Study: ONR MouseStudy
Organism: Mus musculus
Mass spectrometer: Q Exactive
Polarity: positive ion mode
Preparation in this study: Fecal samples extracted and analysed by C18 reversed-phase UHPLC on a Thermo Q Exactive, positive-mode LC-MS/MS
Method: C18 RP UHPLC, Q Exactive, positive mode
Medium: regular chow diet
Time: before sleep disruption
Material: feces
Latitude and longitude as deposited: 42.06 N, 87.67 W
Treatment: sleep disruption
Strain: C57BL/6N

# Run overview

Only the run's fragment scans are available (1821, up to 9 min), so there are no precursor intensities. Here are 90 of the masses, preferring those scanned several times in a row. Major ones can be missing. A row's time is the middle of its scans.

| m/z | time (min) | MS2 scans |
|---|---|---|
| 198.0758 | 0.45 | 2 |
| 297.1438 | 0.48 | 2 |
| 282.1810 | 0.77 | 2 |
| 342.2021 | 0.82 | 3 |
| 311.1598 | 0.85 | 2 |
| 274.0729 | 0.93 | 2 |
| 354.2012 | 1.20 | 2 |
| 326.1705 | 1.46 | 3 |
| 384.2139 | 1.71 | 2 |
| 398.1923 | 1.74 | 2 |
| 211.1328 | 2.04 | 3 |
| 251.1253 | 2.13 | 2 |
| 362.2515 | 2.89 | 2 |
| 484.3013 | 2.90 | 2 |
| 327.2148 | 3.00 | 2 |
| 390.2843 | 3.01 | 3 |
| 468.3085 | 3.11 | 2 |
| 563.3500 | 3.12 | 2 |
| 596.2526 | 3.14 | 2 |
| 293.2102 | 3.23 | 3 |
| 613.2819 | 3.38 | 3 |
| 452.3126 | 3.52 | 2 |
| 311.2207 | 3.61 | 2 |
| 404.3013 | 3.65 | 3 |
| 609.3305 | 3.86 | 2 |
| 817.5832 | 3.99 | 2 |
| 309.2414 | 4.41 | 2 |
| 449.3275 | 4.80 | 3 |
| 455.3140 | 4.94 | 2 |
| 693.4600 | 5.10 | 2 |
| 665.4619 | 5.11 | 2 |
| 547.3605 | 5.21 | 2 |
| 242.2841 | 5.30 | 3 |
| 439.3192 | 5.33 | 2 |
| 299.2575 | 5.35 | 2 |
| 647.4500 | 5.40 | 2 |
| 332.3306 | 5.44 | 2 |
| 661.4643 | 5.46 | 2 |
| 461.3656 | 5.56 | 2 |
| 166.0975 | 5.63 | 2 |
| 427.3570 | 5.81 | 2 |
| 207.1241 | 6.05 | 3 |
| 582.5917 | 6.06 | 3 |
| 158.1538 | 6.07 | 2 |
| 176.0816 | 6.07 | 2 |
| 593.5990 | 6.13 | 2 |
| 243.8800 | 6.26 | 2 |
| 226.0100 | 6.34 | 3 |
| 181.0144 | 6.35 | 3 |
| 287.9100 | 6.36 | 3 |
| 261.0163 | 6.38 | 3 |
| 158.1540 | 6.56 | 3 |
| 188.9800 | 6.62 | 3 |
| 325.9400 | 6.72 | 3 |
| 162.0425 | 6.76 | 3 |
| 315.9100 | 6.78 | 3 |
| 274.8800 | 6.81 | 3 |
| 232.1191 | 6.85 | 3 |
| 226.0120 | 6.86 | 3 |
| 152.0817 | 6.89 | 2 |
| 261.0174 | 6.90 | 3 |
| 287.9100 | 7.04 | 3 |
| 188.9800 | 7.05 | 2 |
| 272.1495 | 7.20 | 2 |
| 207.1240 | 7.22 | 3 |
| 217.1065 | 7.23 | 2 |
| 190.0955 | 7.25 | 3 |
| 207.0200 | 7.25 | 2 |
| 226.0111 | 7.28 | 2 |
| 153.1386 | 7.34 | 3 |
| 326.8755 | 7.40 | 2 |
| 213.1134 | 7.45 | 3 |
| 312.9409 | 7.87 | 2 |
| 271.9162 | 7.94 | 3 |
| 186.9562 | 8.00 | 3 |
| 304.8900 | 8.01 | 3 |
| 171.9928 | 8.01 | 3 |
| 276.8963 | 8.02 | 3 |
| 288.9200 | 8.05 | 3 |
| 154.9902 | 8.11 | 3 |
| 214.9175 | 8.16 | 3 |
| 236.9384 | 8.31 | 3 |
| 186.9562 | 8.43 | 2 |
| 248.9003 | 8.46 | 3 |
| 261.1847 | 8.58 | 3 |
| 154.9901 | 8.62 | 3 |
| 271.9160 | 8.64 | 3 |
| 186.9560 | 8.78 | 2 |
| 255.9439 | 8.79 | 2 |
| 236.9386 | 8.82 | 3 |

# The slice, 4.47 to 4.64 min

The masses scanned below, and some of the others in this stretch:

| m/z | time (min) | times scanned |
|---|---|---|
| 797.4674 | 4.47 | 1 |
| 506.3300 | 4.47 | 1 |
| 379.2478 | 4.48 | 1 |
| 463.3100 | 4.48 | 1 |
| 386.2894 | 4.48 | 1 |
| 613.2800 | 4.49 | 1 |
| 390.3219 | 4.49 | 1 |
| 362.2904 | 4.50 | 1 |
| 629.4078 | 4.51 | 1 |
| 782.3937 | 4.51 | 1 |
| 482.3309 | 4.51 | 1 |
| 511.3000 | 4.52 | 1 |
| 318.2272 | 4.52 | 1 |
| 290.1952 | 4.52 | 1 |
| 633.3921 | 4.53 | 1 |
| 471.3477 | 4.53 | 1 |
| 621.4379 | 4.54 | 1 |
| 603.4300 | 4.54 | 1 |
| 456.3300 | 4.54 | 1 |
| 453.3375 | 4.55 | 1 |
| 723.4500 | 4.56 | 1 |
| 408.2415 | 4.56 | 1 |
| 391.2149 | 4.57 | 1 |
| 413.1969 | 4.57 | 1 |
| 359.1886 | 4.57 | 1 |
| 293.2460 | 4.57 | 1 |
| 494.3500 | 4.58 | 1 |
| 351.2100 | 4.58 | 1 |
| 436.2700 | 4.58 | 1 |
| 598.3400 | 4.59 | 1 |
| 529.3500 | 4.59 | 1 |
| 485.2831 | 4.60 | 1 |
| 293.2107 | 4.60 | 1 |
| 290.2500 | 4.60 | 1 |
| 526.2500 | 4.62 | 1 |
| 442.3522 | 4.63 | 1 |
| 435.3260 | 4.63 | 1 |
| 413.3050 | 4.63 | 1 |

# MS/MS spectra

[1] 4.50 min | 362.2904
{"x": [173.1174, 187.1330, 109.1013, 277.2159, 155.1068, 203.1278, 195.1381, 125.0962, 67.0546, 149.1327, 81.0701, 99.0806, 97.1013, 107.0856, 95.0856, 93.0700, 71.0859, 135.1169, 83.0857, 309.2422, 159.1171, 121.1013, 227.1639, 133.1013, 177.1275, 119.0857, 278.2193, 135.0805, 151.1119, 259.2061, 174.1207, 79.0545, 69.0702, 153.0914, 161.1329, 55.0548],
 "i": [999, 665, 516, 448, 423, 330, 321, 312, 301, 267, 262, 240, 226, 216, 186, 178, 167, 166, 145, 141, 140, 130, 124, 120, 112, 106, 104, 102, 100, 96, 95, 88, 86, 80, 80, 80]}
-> C19H40NO5+; most likely C19H36O5 as [M+NH4]+. No structure assigned. (p = 0.98).
Peak formulas, by exact mass: 309.2422 C19H33O3+ (loss of 2 H2O + NH3); 277.2159 C18H29O2+; 259.2061 C18H27O+; 203.1278 C10H19O4+; 195.1381 C12H19O2+; 187.1330 C10H19O3+; 177.1275 C12H17O+; 173.1174 C9H17O3+; 161.1329 C12H17+; 159.1171 C12H15+; 155.1068 C9H15O2+; 153.0914 C9H13O2+; 151.1119 C10H15O+; 149.1327 C11H17+; 135.1169 C10H15+; 135.0805 C9H11O+; 133.1013 C10H13+; 125.0962 C8H13O+; 119.0857 C9H11+; 109.1013 C8H13+; 107.0856 C8H11+; 99.0806 C6H11O+; 97.1013 C7H13+; 95.0856 C7H11+; 93.0700 C7H9+; 83.0857 C6H11+; 81.0701 C6H9+; 79.0545 C6H7+; 71.0859 C5H11+; 69.0702 C5H9+; 67.0546 C5H7+; 55.0548 C4H7+

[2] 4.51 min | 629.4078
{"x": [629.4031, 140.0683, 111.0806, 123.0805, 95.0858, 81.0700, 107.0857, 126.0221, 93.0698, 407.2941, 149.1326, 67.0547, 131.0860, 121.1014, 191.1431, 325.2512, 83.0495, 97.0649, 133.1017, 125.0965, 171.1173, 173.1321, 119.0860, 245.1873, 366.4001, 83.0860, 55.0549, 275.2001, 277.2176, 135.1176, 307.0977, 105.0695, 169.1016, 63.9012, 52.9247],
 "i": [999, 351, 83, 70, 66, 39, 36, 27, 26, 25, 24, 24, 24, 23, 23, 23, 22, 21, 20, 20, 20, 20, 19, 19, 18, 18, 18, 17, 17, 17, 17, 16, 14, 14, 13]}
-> Ion formula probably C37H57O8+. This scan alone may not settle the call.

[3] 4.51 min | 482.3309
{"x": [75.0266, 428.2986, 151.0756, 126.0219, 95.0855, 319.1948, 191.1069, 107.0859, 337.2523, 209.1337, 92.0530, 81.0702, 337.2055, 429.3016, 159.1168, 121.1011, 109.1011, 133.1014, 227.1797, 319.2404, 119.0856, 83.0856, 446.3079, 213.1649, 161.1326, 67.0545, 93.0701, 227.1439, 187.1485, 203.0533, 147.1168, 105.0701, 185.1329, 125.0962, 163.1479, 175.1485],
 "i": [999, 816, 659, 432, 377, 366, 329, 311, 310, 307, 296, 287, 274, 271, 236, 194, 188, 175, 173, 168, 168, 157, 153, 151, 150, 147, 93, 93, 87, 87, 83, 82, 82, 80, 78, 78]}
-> [M+H]+ of C27H47NO4S; a weak lead is CSCCNC(=O)CCC(C)C1CCC2C3C(O)CC4CC(O)CCC4(C)C3CC(O)C12C or something close to it. (p = 0.52).
Ranked candidates for C27H47NO4S [M+H]+: CSCCNC(=O)CCC(C)C1CCC2C3C(O)CC4CC(O)CCC4(C)C3CC(O)C12C (0.40); CSCCNC(=O)CCC(C)C1CCC2C3C(O)C(O)C4CC(O)CCC4(C)C3CCC12C (0.13); other (0.47)
Peak formulas, by exact mass: 446.3079 C27H44NO2S+ (loss of 2 H2O); 428.2986 C27H42NOS+ (loss of 3 H2O); 337.2523 C24H33O+; 337.2055 C19H31NO2S+•; 319.2404 C24H31+; 319.1948 C16H31O4S+; 227.1797 C17H23+; 227.1439 C16H19O+; 213.1649 C16H21+; 209.1337 C16H17+; 203.0533 C12H11OS+; 191.1069 C12H15O2+; 187.1485 C14H19+; 185.1329 C14H17+; 175.1485 C13H19+; 163.1479 C12H19+; 161.1326 C12H17+; 159.1168 C12H15+; 151.0756 C9H11O2+; 147.1168 C11H15+; 133.1014 C10H13+; 126.0219 C2H8NO3S+; 125.0962 C8H13O+; 119.0856 C9H11+; 109.1011 C8H13+; 107.0859 C8H11+; 105.0701 C8H9+; 95.0855 C7H11+; 93.0701 C7H9+; 92.0530 C3H10NS+; 83.0856 C6H11+; 81.0702 C6H9+; 75.0266 C3H7S+; 67.0545 C5H7+

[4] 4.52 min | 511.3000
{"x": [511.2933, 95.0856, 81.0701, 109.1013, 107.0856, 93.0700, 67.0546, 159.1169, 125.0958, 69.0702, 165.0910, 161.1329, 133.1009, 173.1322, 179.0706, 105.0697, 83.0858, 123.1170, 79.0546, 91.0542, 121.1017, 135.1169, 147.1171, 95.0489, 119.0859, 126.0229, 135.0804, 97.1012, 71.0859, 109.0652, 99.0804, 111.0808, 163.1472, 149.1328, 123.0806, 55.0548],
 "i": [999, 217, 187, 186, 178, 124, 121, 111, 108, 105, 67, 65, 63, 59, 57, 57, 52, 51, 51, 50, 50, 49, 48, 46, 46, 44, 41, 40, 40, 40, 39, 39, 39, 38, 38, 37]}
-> Small ions: 173.1322 C13H17+, 161.1329 C12H17+, 159.1169 C12H15+, 149.1328 C11H17+, 147.1171 C11H15+, 135.1169 C10H15+, 133.1009 C10H13+, 123.1170 C9H15+, 119.0859 C9H11+, 109.1013 C8H13+, 107.0856 C8H11+, 105.0697 C8H9+, 97.1012 C7H13+, 95.0856 C7H11+, 93.0700 C7H9+, 91.0542 C7H7+, 83.0858 C6H11+, 81.0701 C6H9+, 79.0546 C6H7+, 71.0859 C5H11+, 69.0702 C5H9+, 67.0546 C5H7+, 55.0548 C4H7+. Ranked ion formulas (unconfirmed): C26H43N2O8+, score 0.12.

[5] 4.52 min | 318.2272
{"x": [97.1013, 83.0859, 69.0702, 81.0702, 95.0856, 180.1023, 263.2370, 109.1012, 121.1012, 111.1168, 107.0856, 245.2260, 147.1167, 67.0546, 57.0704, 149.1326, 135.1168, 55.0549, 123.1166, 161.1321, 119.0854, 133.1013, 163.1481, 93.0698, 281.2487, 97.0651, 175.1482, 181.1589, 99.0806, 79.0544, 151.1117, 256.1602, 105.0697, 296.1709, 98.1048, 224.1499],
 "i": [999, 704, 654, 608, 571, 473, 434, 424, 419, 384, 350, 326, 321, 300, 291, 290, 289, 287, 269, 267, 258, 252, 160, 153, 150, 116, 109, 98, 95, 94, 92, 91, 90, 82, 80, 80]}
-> Ranked ion formulas (unconfirmed): C16H32NO5+, score 0.52. Assuming C16H32NO5+: assigned ions: 224.1499 C9H22NO5+, 181.1589 C12H21O+, 175.1482 C13H19+, 163.1481 C12H19+, 161.1321 C12H17+, 151.1117 C10H15O+, 149.1326 C11H17+, 147.1167 C11H15+, 135.1168 C10H15+, 133.1013 C10H13+, 123.1166 C9H15+, 119.0854 C9H11+, 111.1168 C8H15+, 109.1012 C8H13+, 107.0856 C8H11+, 105.0697 C8H9+, 99.0806 C6H11O+, 97.1013 C7H13+, 97.0651 C6H9O+, 95.0856 C7H11+, 93.0698 C7H9+, 83.0859 C6H11+, 81.0702 C6H9+, 79.0544 C6H7+, 69.0702 C5H9+, 67.0546 C5H7+, 57.0704 C4H9+, 55.0549 C4H7+.

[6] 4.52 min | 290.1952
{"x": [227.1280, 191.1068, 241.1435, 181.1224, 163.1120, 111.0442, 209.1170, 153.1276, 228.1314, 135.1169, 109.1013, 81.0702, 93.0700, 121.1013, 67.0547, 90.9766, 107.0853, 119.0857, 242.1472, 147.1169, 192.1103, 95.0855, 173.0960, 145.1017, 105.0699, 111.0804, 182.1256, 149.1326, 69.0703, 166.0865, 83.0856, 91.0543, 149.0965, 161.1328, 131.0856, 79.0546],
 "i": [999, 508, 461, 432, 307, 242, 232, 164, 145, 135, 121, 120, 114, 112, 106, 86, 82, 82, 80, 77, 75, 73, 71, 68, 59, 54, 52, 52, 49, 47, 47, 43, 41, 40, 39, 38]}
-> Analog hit: 4-Oxododecanedioic acid | O=C(O)CCCCCCCC(=O)CCC(=O)O | [M+NH4]+ | delta +28.0313 | +C2H4. 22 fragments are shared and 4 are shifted. Ion C14H28NO5+, neutral C14H24O5. Treat the relationship as a lead only.
Peak formulas, by exact mass: 227.1280 C12H19O4+; 209.1170 C12H17O3+; 191.1068 C12H15O2+; 181.1224 C11H17O2+; 173.0960 C12H13O+; 163.1120 C11H15O+; 153.1276 C10H17O+; 149.1326 C11H17+; 149.0965 C10H13O+; 147.1169 C11H15+; 145.1017 C11H13+; 135.1169 C10H15+; 119.0857 C9H11+; 111.0804 C7H11O+; 111.0442 C6H7O2+; 109.1013 C8H13+; 107.0853 C8H11+; 95.0855 C7H11+; 93.0700 C7H9+; 91.0543 C7H7+; 83.0856 C6H11+; 79.0546 C6H7+

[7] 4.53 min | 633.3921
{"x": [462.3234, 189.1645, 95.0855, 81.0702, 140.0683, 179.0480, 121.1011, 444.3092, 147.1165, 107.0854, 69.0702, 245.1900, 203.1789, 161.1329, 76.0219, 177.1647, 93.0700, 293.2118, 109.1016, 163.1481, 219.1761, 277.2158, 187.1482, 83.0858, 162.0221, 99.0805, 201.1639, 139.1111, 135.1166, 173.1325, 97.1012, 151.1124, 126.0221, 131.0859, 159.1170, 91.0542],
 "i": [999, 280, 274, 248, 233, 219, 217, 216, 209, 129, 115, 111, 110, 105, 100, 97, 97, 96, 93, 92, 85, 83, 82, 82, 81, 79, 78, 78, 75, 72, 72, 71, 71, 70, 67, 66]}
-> Ion formula probably C35H57N2O6S+. This scan alone may not settle the call. (p = 0.70).
Peak formulas, by exact mass: 444.3092 C27H42NO4+; 293.2118 C18H29O3+; 277.2158 C18H29O2+; 245.1900 C17H25O+; 203.1789 C15H23+; 201.1639 C15H21+; 189.1645 C14H21+; 187.1482 C14H19+; 177.1647 C13H21+; 173.1325 C13H17+; 163.1481 C12H19+; 162.0221 C5H8NO3S+; 161.1329 C12H17+; 159.1170 C12H15+; 151.1124 C10H15O+; 147.1165 C11H15+; 139.1111 C9H15O+; 135.1166 C10H15+; 131.0859 C10H11+; 126.0221 C2H8NO3S+; 109.1016 C8H13+; 107.0854 C8H11+; 99.0805 C6H11O+; 97.1012 C7H13+; 95.0855 C7H11+; 93.0700 C7H9+; 91.0542 C7H7+; 83.0858 C6H11+; 81.0702 C6H9+; 76.0219 C2H6NS+; 69.0702 C5H9+

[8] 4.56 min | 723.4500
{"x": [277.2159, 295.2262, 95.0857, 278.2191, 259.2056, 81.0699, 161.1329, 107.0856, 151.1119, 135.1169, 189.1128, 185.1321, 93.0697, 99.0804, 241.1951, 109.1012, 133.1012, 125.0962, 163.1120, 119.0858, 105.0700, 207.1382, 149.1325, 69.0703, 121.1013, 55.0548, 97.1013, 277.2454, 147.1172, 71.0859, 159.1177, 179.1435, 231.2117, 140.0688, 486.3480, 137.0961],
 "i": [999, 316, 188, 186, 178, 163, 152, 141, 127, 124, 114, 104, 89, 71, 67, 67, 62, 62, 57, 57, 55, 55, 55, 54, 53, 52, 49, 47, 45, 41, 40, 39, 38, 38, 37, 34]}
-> Small ions: 161.1329 C12H17+, 149.1325 C11H17+, 135.1169 C10H15+, 133.1012 C10H13+, 119.0858 C9H11+, 109.1012 C8H13+, 107.0856 C8H11+, 105.0700 C8H9+, 95.0857 C7H11+, 93.0697 C7H9+, 81.0699 C6H9+, 69.0703 C5H9+, 55.0548 C4H7+. Ranked ion formulas (unconfirmed): C36H67O14+, score 0.17.

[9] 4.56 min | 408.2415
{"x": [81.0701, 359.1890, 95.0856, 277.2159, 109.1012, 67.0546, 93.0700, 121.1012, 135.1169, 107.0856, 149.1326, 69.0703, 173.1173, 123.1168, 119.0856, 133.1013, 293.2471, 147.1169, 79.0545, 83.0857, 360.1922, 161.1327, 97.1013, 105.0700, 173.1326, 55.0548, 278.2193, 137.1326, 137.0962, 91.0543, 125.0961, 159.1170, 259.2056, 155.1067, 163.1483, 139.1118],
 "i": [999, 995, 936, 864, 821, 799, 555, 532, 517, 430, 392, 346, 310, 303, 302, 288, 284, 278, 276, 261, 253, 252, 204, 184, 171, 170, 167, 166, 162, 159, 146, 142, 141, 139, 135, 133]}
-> C19H38NO6S+; most likely C19H34O6S as [M+NH4]+. No structure assigned. (p = 0.79).
Peak formulas, by exact mass: 359.1890 C18H31O5S+; 277.2159 C18H29O2+; 259.2056 C18H27O+; 173.1326 C13H17+; 173.1173 C9H17O3+; 163.1483 C12H19+; 161.1327 C12H17+; 159.1170 C12H15+; 155.1067 C9H15O2+; 149.1326 C11H17+; 147.1169 C11H15+; 139.1118 C9H15O+; 137.1326 C10H17+; 137.0962 C9H13O+; 135.1169 C10H15+; 133.1013 C10H13+; 125.0961 C8H13O+; 123.1168 C9H15+; 119.0856 C9H11+; 109.1012 C8H13+; 107.0856 C8H11+; 105.0700 C8H9+; 97.1013 C7H13+; 95.0856 C7H11+; 93.0700 C7H9+; 91.0543 C7H7+; 83.0857 C6H11+; 81.0701 C6H9+; 79.0545 C6H7+; 69.0703 C5H9+; 67.0546 C5H7+; 55.0548 C4H7+

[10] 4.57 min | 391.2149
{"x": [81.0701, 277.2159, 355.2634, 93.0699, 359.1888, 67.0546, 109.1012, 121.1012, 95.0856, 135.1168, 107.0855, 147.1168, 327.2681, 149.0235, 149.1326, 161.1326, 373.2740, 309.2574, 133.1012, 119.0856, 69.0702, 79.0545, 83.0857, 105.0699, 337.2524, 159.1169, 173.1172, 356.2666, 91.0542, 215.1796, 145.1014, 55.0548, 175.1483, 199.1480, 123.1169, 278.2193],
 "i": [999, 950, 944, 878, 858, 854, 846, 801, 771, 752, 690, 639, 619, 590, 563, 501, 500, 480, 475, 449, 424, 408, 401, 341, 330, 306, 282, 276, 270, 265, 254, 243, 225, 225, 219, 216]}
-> Comes out with scan 9, and together they fit one molecule, C19H34O6S, as [M+NH4]+ there and [M+H]+ here. The ion is then C19H35O6S+.
Peak formulas, by exact mass: 359.1888 C18H31O5S+ (loss of CH4O); 277.2159 C18H29O2+; 215.1796 C16H23+; 199.1480 C15H19+; 175.1483 C13H19+; 173.1172 C9H17O3+; 161.1326 C12H17+; 159.1169 C12H15+; 149.1326 C11H17+; 149.0235 C8H5O3+; 147.1168 C11H15+; 145.1014 C11H13+; 135.1168 C10H15+; 133.1012 C10H13+; 123.1169 C9H15+; 119.0856 C9H11+; 109.1012 C8H13+; 107.0855 C8H11+; 105.0699 C8H9+; 95.0856 C7H11+; 93.0699 C7H9+; 91.0542 C7H7+; 83.0857 C6H11+; 81.0701 C6H9+; 79.0545 C6H7+; 69.0702 C5H9+; 67.0546 C5H7+; 55.0548 C4H7+

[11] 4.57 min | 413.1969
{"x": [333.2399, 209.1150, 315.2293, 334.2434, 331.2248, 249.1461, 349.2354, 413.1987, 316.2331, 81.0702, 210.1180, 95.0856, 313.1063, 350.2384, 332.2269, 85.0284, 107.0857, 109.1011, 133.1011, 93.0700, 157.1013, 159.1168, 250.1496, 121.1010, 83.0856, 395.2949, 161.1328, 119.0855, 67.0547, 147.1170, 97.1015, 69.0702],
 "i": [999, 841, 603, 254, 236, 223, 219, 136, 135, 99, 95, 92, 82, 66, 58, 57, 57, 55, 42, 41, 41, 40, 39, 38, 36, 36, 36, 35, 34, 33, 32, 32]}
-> Appears at about the same time as scan 9, and the two masses fit one molecule, C19H34O6S, as [M+NH4]+ there and [M+Na]+ here. That would make the ion C19H34NaO6S+.
Peak formulas, by exact mass: 413.1987 C19H34NaO6S+ (precursor); 349.2354 C19H34NaO4+ (loss of O2S); 333.2399 C19H34NaO3+ (loss of SO3); 331.2248 C19H32NaO3+ (loss of H2O3S); 315.2293 C19H32NaO2+ (loss of H2O4S); 313.1063 C13H22NaO5S+; 249.1461 C13H22NaO3+; 209.1150 C10H18NaO3+; 157.1013 C12H13+; 133.1011 C10H13+; 109.1011 C8H13+; 107.0857 C8H11+; 95.0856 C7H11+; 93.0700 C7H9+; 85.0284 C4H5O2+; 81.0702 C6H9+

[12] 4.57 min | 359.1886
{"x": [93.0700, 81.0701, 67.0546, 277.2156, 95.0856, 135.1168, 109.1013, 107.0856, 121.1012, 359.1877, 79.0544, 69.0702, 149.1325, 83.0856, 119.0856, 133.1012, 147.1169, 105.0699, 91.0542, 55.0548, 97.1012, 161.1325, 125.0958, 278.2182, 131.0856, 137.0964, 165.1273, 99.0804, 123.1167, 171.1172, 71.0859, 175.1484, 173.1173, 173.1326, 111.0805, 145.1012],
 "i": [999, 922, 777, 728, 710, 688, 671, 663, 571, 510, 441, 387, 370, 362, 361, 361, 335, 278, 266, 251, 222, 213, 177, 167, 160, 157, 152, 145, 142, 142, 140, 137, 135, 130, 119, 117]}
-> Small ions: 173.1326 C13H17+, 171.1172 C13H15+, 161.1325 C12H17+, 149.1325 C11H17+, 147.1169 C11H15+, 145.1012 C11H13+, 135.1168 C10H15+, 133.1012 C10H13+, 131.0856 C10H11+, 123.1167 C9H15+, 119.0856 C9H11+, 109.1013 C8H13+, 107.0856 C8H11+, 105.0699 C8H9+, 97.1012 C7H13+, 95.0856 C7H11+, 93.0700 C7H9+, 91.0542 C7H7+, 83.0856 C6H11+, 81.0701 C6H9+, 79.0544 C6H7+, 71.0859 C5H11+, 69.0702 C5H9+, 67.0546 C5H7+, 55.0548 C4H7+. Ranked ion formulas (unconfirmed): C18H31O5S+, score 0.26.

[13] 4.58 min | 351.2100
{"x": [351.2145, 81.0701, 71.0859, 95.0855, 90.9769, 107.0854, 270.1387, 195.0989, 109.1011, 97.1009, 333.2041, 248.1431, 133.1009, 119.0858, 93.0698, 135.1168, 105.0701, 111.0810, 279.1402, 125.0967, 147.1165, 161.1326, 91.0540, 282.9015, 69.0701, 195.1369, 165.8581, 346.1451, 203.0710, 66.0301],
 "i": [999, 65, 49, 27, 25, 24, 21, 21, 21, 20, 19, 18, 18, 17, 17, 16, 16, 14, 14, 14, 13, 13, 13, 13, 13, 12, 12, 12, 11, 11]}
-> Small ions: 161.1326 C12H17+, 147.1165 C11H15+, 135.1168 C10H15+, 133.1009 C10H13+, 125.0967 C8H13O+, 119.0858 C9H11+, 111.0810 C7H11O+, 109.1011 C8H13+, 107.0854 C8H11+, 105.0701 C8H9+, 97.1009 C7H13+, 95.0855 C7H11+, 93.0698 C7H9+, 91.0540 C7H7+, 81.0701 C6H9+, 71.0859 C5H11+, 69.0701 C5H9+. Ranked ion formulas (unconfirmed): C19H31N2O2S+, score 0.09.

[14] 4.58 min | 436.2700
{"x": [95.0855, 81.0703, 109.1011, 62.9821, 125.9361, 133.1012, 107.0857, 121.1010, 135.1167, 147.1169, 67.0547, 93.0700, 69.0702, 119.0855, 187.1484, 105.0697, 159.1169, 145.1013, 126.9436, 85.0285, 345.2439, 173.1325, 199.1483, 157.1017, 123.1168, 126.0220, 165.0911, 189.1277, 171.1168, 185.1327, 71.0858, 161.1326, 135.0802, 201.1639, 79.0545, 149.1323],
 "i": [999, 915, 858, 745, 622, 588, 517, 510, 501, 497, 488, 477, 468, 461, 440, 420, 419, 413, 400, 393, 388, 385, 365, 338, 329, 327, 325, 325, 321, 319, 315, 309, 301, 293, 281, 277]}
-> Small ions: 173.1325 C13H17+, 171.1168 C13H15+, 161.1326 C12H17+, 159.1169 C12H15+, 157.1017 C12H13+, 149.1323 C11H17+, 147.1169 C11H15+, 145.1013 C11H13+, 135.1167 C10H15+, 133.1012 C10H13+, 123.1168 C9H15+, 119.0855 C9H11+, 109.1011 C8H13+, 107.0857 C8H11+, 105.0697 C8H9+, 95.0855 C7H11+, 93.0700 C7H9+, 85.0285 C4H5O2+, 81.0703 C6H9+, 79.0545 C6H7+, 71.0858 C5H11+, 69.0702 C5H9+, 67.0547 C5H7+. Ranked ion formulas (unconfirmed): C24H38NO6+, score 0.28.

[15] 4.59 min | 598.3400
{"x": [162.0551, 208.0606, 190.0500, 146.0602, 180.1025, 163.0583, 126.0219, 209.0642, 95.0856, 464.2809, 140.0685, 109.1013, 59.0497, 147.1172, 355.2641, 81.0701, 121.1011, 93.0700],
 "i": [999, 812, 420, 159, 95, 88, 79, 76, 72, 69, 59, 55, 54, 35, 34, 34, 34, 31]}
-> Small ions: 109.1013 C8H13+, 95.0856 C7H11+, 59.0497 C3H7O+. Ranked ion formulas (unconfirmed): C31H52NO8S+, score 0.16.

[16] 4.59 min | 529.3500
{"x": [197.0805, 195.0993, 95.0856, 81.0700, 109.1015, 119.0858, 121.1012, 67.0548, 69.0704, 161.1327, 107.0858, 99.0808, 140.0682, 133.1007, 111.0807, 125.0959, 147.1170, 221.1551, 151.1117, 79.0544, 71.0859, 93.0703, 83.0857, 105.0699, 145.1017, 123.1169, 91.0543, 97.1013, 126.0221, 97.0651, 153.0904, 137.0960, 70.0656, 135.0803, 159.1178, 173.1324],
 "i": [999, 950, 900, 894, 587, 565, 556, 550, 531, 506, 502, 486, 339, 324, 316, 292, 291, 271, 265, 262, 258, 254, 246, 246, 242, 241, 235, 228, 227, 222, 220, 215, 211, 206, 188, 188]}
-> Small ions: 173.1324 C13H17+, 161.1327 C12H17+, 159.1178 C12H15+, 147.1170 C11H15+, 145.1017 C11H13+, 133.1007 C10H13+, 123.1169 C9H15+, 119.0858 C9H11+, 109.1015 C8H13+, 107.0858 C8H11+, 105.0699 C8H9+, 97.1013 C7H13+, 95.0856 C7H11+, 93.0703 C7H9+, 91.0543 C7H7+, 83.0857 C6H11+, 81.0700 C6H9+, 79.0544 C6H7+, 71.0859 C5H11+, 70.0656 C4H8N+, 69.0704 C5H9+, 67.0548 C5H7+.

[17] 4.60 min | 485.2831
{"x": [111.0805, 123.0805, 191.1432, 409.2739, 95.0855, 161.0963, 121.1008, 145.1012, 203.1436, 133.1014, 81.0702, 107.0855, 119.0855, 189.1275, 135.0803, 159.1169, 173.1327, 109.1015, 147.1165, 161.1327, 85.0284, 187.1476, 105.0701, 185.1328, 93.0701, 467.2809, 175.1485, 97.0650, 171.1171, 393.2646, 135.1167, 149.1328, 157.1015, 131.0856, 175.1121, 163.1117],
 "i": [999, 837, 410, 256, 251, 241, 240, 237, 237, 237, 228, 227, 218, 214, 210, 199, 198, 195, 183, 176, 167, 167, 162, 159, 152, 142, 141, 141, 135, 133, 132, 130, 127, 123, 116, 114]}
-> Small ions: 173.1327 C13H17+, 171.1171 C13H15+, 161.1327 C12H17+, 159.1169 C12H15+, 157.1015 C12H13+, 149.1328 C11H17+, 147.1165 C11H15+, 145.1012 C11H13+, 135.1167 C10H15+, 133.1014 C10H13+, 131.0856 C10H11+, 119.0855 C9H11+, 109.1015 C8H13+, 107.0855 C8H11+, 105.0701 C8H9+, 95.0855 C7H11+, 93.0701 C7H9+, 85.0284 C4H5O2+, 81.0702 C6H9+. Ranked ion formulas (unconfirmed): C28H41N2O3S+, score 0.10.

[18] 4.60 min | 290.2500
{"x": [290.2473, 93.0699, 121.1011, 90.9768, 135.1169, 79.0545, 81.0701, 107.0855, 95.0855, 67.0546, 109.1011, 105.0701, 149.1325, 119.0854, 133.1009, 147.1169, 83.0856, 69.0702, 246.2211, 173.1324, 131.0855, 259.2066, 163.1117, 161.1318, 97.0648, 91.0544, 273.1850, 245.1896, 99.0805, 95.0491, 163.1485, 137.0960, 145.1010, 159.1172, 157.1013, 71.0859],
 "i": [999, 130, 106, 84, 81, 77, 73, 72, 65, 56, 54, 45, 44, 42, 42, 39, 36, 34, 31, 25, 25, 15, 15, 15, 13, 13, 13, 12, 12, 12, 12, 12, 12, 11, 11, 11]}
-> Ion formula probably C19H32NO+. (p = 0.79).
Peak formulas, by exact mass: 290.2473 C19H32NO+ (precursor); 259.2066 C18H27O+ (loss of CH5N); 246.2211 C17H28N+ (loss of C2H4O); 245.1896 C17H25O+ (loss of C2H7N); 173.1324 C13H17+; 163.1485 C12H19+; 163.1117 C11H15O+; 161.1318 C12H17+; 159.1172 C12H15+; 157.1013 C12H13+; 149.1325 C11H17+; 147.1169 C11H15+; 145.1010 C11H13+; 137.0960 C9H13O+; 135.1169 C10H15+; 133.1009 C10H13+; 131.0855 C10H11+; 119.0854 C9H11+; 109.1011 C8H13+; 107.0855 C8H11+; 105.0701 C8H9+; 99.0805 C6H11O+; 97.0648 C6H9O+; 95.0855 C7H11+; 95.0491 C6H7O+; 93.0699 C7H9+; 91.0544 C7H7+; 83.0856 C6H11+; 81.0701 C6H9+; 79.0545 C6H7+; 71.0859 C5H11+; 69.0702 C5H9+; 67.0546 C5H7+

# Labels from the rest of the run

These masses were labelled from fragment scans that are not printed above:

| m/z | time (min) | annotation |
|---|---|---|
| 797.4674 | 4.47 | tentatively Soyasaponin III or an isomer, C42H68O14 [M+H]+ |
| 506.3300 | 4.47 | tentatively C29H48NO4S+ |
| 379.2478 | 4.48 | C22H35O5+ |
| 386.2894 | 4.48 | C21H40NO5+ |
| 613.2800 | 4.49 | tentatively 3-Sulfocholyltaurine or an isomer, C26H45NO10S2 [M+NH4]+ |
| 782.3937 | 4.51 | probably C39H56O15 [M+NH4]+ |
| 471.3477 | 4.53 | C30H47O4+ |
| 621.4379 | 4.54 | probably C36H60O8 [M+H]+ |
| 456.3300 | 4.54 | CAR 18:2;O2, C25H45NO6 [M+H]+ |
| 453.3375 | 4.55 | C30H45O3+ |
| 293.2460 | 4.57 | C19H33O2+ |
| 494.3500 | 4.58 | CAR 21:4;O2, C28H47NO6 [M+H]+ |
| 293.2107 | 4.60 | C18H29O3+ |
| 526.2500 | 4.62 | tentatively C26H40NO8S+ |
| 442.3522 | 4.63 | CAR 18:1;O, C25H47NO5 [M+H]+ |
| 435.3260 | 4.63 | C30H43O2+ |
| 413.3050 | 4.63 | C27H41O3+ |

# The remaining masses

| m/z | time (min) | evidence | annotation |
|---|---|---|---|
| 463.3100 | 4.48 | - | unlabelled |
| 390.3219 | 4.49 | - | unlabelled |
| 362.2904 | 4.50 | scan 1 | probably C19H36O5 [M+NH4]+ |
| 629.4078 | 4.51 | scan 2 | tentatively C37H57O8+ |
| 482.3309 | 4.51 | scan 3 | tentatively CSCCNC(=O)CCC(C)C1CCC2C3C(O)CC4CC(O)CCC4(C)C3CC(O)C12C or an isomer, C27H47NO4S [M+H]+ |
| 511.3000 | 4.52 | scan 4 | unlabelled |
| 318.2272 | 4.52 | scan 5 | unlabelled |
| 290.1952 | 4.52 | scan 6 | probably C14H24O5 [M+NH4]+ |
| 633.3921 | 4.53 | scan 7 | tentatively C35H57N2O6S+ |
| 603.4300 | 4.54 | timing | probably [M+H-H2O]+ of the molecule that gives 621.4379 (C36H60O8) |
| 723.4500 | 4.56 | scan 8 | unlabelled |
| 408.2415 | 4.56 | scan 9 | probably C19H34O6S [M+NH4]+ |
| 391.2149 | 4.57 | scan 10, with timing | probably [M+H]+ of the molecule that gives 408.2415 (C19H34O6S) |
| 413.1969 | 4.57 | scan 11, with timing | probably [M+Na]+ of the molecule that gives 408.2415 (C19H34O6S) |
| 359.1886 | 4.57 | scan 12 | unlabelled |
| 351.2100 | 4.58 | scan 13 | unlabelled |
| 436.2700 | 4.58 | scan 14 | unlabelled |
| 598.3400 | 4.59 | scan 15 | unlabelled |
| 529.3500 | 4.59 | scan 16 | unlabelled |
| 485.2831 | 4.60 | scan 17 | unlabelled |
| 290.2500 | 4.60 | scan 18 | tentatively C19H32NO+ |

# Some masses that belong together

- At 4.54 min, 2 masses probably come from one molecule, C36H60O8: 621.4379 [M+H]+ and 603.4300 [M+H-H2O]+.
- At 4.56 min, 3 masses probably come from one molecule, C19H34O6S: 408.2415 [M+NH4]+, 391.2149 [M+H]+ and 413.1969 [M+Na]+.